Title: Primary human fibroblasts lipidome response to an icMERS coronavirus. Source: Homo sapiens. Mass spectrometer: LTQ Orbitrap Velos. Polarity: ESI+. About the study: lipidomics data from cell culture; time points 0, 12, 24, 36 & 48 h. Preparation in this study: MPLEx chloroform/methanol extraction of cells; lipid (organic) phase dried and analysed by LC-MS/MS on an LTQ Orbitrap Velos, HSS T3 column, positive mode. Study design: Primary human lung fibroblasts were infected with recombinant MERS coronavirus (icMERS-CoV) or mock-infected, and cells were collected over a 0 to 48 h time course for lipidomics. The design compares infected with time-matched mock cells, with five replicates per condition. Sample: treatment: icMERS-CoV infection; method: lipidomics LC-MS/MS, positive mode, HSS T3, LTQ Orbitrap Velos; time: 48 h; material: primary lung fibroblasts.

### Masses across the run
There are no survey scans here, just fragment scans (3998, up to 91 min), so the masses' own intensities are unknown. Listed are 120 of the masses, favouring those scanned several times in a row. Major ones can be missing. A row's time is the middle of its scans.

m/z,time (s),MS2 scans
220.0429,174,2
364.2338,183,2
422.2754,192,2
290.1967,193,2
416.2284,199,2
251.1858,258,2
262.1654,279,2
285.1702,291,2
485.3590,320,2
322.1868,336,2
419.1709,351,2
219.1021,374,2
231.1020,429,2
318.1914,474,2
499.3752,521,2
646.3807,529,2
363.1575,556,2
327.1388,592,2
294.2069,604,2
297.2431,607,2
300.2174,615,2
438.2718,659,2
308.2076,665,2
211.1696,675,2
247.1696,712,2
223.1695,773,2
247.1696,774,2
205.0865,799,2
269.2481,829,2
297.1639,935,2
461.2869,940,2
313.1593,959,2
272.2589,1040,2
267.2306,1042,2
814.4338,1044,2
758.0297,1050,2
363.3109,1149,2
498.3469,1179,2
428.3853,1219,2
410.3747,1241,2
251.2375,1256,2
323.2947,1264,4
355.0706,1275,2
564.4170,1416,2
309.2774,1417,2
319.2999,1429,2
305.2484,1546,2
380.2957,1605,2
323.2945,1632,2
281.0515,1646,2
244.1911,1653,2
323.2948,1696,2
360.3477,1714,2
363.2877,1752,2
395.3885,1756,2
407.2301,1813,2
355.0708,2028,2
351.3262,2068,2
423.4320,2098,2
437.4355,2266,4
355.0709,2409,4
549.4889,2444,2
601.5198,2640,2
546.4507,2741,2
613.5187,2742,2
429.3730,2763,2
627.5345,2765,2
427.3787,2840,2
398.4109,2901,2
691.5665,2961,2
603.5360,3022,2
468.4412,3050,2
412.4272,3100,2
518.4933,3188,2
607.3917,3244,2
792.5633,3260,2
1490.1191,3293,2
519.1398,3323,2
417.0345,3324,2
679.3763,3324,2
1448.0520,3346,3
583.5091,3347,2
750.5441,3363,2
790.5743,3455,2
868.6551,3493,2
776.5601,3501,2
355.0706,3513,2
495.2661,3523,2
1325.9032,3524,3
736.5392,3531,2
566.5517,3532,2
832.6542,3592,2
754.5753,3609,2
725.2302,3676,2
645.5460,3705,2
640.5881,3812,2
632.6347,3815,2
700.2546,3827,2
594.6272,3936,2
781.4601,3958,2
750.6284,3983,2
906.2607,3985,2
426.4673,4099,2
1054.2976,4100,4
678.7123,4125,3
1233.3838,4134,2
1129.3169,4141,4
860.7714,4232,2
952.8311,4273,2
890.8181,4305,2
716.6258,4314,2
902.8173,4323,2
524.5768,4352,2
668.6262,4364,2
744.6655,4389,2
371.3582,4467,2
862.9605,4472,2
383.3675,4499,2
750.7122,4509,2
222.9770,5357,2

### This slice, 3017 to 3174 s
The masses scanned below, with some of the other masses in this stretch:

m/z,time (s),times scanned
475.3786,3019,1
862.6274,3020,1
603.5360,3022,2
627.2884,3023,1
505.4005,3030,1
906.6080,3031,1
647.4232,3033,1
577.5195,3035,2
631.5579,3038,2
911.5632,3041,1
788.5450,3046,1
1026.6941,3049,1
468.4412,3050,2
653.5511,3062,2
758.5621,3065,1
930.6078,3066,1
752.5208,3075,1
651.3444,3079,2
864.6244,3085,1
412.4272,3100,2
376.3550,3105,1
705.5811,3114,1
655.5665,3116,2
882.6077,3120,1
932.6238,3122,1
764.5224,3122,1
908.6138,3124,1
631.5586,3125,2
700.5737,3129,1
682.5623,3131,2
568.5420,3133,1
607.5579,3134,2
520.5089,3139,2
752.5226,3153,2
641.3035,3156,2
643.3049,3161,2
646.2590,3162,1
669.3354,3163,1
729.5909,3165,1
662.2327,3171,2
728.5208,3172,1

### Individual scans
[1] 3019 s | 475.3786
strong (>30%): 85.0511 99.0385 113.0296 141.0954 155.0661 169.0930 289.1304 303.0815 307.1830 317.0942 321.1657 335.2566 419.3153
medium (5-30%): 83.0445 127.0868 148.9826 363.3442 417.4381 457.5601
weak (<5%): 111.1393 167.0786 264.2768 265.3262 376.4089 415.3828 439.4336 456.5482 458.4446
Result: Composition C30H51O4+; not identified further. A better scan would help confirm this. Much of the strong signal is not assigned to this ion.

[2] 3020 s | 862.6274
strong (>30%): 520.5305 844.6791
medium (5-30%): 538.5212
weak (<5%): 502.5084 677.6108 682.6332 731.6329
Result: Ion formula probably C46H88NO13+. A better scan would help confirm this. Much of the strong signal is not assigned to this ion.

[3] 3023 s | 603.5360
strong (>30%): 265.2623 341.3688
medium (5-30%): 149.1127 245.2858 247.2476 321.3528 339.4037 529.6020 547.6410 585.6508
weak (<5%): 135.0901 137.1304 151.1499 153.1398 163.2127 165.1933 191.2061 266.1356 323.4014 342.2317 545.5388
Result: Ion formula probably C39H71O4+. Much of the strong signal is not assigned to this ion.

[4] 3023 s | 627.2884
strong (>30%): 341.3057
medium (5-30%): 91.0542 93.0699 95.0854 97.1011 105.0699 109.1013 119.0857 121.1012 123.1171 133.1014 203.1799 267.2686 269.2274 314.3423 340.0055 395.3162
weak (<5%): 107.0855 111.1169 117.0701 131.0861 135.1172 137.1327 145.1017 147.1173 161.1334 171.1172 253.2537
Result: Low-mass fragments fit 133.1014 C10H13+, 123.1171 C9H15+, 121.1012 C9H13+, 119.0857 C9H11+, 109.1013 C8H13+, 105.0699 C8H9+, 97.1011 C7H13+, 95.0854 C7H11+, 93.0699 C7H9+, 91.0542 C7H7+. Tentative formulas, best first: C27H47O16+, score 0.37.

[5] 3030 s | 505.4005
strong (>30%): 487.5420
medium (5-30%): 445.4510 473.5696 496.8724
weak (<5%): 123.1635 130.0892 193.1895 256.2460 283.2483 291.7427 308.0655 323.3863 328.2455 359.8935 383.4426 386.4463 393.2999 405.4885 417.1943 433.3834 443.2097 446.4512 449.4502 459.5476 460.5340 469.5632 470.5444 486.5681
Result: Composition C30H53N2O4+; not identified further. A better scan would help confirm this. Much of the strong signal is not assigned to this ion.

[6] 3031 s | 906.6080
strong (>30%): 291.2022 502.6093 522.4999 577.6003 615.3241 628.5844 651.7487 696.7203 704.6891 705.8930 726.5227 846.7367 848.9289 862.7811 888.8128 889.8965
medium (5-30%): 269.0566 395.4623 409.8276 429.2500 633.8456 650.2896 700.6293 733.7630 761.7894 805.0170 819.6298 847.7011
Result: Ion formula probably C47H89NO13P+. A better scan would help confirm this. Much of the strong signal is not assigned to this ion.

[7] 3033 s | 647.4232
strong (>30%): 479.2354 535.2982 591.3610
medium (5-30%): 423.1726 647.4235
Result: Neutral losses: C4H8 to 591.3610. Tentative formulas, best first: C30H63O14+, score 0.61. Top candidate: [M+H]+ of C30H62O14. Under C30H63O14+: assigned ions: 591.3610 C26H55O14+, 535.2982 C22H47O14+, 479.2354 C18H39O14+, 423.1726 C14H31O14+.

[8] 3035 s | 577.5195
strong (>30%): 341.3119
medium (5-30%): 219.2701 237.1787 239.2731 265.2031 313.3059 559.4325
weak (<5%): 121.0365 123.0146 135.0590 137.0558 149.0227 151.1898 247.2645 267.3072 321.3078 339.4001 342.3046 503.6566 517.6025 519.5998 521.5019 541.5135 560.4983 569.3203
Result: Composition C37H69O4+; not identified further. A better scan would help confirm this. Much of the strong signal is not assigned to this ion.

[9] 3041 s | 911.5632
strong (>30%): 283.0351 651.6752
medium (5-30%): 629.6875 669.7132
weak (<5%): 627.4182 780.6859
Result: Ion formula probably C47H85NaO13P+. A better scan would help confirm this. Much of the strong signal is not assigned to this ion.

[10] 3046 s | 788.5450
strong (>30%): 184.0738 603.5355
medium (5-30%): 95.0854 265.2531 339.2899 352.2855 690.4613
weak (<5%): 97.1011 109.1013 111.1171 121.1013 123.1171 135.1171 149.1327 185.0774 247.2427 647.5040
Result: Level 3: PS 36:2 | C42H78NO10P | [M+H]+.
Peaks:
- 95.0854 C7H11+
- 109.1013 C8H13+
- 121.1013 C9H13+
- 135.1171 C10H15+
- 265.2531 C18H33O+
- 339.2899 C21H39O3+
- 352.2855 C21H38NO3+
- 603.5355 C39H71O4+ (C3H8NO6P lost)

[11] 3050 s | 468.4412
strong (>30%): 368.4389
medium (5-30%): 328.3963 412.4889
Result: Composition C29H58NO3+; not identified further. A better scan would help confirm this.

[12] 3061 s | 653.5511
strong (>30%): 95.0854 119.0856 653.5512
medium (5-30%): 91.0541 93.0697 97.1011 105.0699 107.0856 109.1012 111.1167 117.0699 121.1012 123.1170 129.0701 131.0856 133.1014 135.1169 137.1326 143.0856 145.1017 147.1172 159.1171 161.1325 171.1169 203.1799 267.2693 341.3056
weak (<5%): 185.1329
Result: Composition C43H73O4+; not identified further. Class: Glycerolipids.
Peaks:
- 91.0541 C7H7+
- 93.0697 C7H9+
- 95.0854 C7H11+
- 97.1011 C7H13+
- 105.0699 C8H9+
- 107.0856 C8H11+
- 109.1012 C8H13+
- 111.1167 C8H15+
- 117.0699 C9H9+
- 119.0856 C9H11+
- 121.1012 C9H13+
- 123.1170 C9H15+
- 129.0701 C10H9+
- 131.0856 C10H11+
- 133.1014 C10H13+
- 135.1169 C10H15+
- 137.1326 C10H17+
- 143.0856 C11H11+
- 145.1017 C11H13+
- 147.1172 C11H15+
- 159.1171 C12H15+
- 161.1325 C12H17+
- 171.1169 C13H15+
- 185.1329 C14H17+
- 203.1799 C15H23+
- 267.2693 C18H35O+
- 341.3056 C21H41O3+
- 653.5512 C43H73O4+ (precursor)

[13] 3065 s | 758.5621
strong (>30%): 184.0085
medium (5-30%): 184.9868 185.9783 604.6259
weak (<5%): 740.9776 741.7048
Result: Tentative formulas, best first: C42H82NO6P2+, score 0.31.

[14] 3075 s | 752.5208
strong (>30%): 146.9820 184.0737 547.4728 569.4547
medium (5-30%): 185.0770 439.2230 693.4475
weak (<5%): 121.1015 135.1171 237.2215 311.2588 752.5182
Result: Ion C40H76NNaO8P+, likely [M+Na]+ of C40H76NO8P; structure open. Class: Glycerophospholipids.
Peaks:
- 146.9820 C2H5NaO4P+
- 439.2230 C21H37NaO6P+
- 693.4475 C37H67NaO8P+ (C3H9N lost)
- 752.5182 C40H76NNaO8P+ (precursor)

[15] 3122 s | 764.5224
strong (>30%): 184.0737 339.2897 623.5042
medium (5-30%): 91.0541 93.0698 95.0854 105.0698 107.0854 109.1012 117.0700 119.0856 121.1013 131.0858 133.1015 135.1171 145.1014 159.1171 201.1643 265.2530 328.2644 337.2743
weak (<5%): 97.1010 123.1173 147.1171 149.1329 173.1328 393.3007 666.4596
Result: Composition C43H75NO8P+; not identified further. Class: Glycerophospholipids.
Peaks:
- 91.0541 C7H7+
- 93.0698 C7H9+
- 95.0854 C7H11+
- 97.1010 C7H13+
- 105.0698 C8H9+
- 107.0854 C8H11+
- 109.1012 C8H13+
- 117.0700 C9H9+
- 119.0856 C9H11+
- 121.1013 C9H13+
- 123.1173 C9H15+
- 131.0858 C10H11+
- 133.1015 C10H13+
- 135.1171 C10H15+
- 145.1014 C11H13+
- 149.1329 C11H17+
- 159.1171 C12H15+
- 184.0737 C5H15NO4P+
- 201.1643 C15H21+
- 265.2530 C18H33O+
- 328.2644 C22H34NO+
- 337.2743 C21H37O3+
- 339.2897 C21H39O3+
- 393.3007 C24H41O4+
- 623.5042 C41H67O4+ (C2H8NO4P lost)

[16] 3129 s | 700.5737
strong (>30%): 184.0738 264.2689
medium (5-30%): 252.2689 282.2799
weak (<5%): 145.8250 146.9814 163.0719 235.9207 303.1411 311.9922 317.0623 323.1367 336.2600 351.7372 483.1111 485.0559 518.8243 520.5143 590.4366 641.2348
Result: Lipid: HexCer 18:1;O2/16:0 (C40H77NO8, [M+H]+).
Peaks:
- 252.2689 C17H34N+
- 264.2689 C18H34N+
- 282.2799 C18H36NO+

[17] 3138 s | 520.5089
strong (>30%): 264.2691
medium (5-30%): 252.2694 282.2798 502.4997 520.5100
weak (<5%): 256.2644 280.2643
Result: ceramide; Cer 18:1;O2/16:0; C34H67NO3; [M+H-H2O]+.
Peaks:
- 252.2694 C17H34N+
- 264.2691 C18H34N+
- 280.2643 C18H34NO+
- 282.2798 C18H36NO+
- 502.4997 C34H64NO+ (H2O lost)
- 520.5100 C34H66NO2+ (precursor)

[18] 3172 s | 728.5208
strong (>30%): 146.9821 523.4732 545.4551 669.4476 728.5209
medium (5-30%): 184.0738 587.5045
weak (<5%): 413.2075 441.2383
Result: Composition C38H76NNaO8P+; not identified further. Class: Glycerophospholipids.
Peaks:
- 146.9821 C2H5NaO4P+
- 523.4732 C33H63O4+
- 669.4476 C35H67NaO8P+ (C3H9N lost)
- 728.5209 C38H76NNaO8P+ (precursor)

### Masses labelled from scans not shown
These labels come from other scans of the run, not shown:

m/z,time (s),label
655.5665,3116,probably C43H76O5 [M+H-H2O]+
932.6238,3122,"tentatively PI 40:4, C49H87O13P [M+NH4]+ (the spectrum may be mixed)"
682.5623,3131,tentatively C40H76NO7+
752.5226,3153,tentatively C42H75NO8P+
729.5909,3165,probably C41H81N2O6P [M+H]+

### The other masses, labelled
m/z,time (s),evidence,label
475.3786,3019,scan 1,probably C30H51O4+ (the spectrum may be mixed)
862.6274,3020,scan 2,tentatively C46H88NO13+ (the spectrum may be mixed)
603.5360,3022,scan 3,tentatively C39H71O4+ (the spectrum may be mixed)
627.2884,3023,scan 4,unknown
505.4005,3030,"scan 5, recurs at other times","probably C30H53N2O4+ (the spectrum may be mixed) (perhaps background, or a peak's tail)"
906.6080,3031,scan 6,tentatively C47H89NO13P+ (the spectrum may be mixed)
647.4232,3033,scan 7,unknown
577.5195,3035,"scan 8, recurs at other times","probably C37H69O4+ (the spectrum may be mixed) (perhaps background, or a peak's tail)"
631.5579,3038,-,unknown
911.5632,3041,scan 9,tentatively C47H85NaO13P+ (the spectrum may be mixed)
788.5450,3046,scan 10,"PS 36:2, C42H78NO10P [M+H]+"
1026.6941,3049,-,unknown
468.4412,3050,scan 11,probably C29H58NO3+
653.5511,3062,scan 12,C43H73O4+
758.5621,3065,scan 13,unknown
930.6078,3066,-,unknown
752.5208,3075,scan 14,probably C40H76NO8P [M+Na]+
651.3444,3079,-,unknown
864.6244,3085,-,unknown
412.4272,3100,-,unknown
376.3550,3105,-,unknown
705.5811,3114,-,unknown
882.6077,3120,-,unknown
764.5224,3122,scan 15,C43H75NO8P+
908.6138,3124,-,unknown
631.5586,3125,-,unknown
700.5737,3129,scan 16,"HexCer 18:1;O2/16:0, C40H77NO8 [M+H]+"
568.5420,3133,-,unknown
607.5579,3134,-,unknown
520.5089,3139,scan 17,"Cer 18:1;O2/16:0, C34H67NO3 [M+H-H2O]+"
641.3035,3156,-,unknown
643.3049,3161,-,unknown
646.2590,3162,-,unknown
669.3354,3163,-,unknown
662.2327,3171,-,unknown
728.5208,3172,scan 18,C38H76NNaO8P+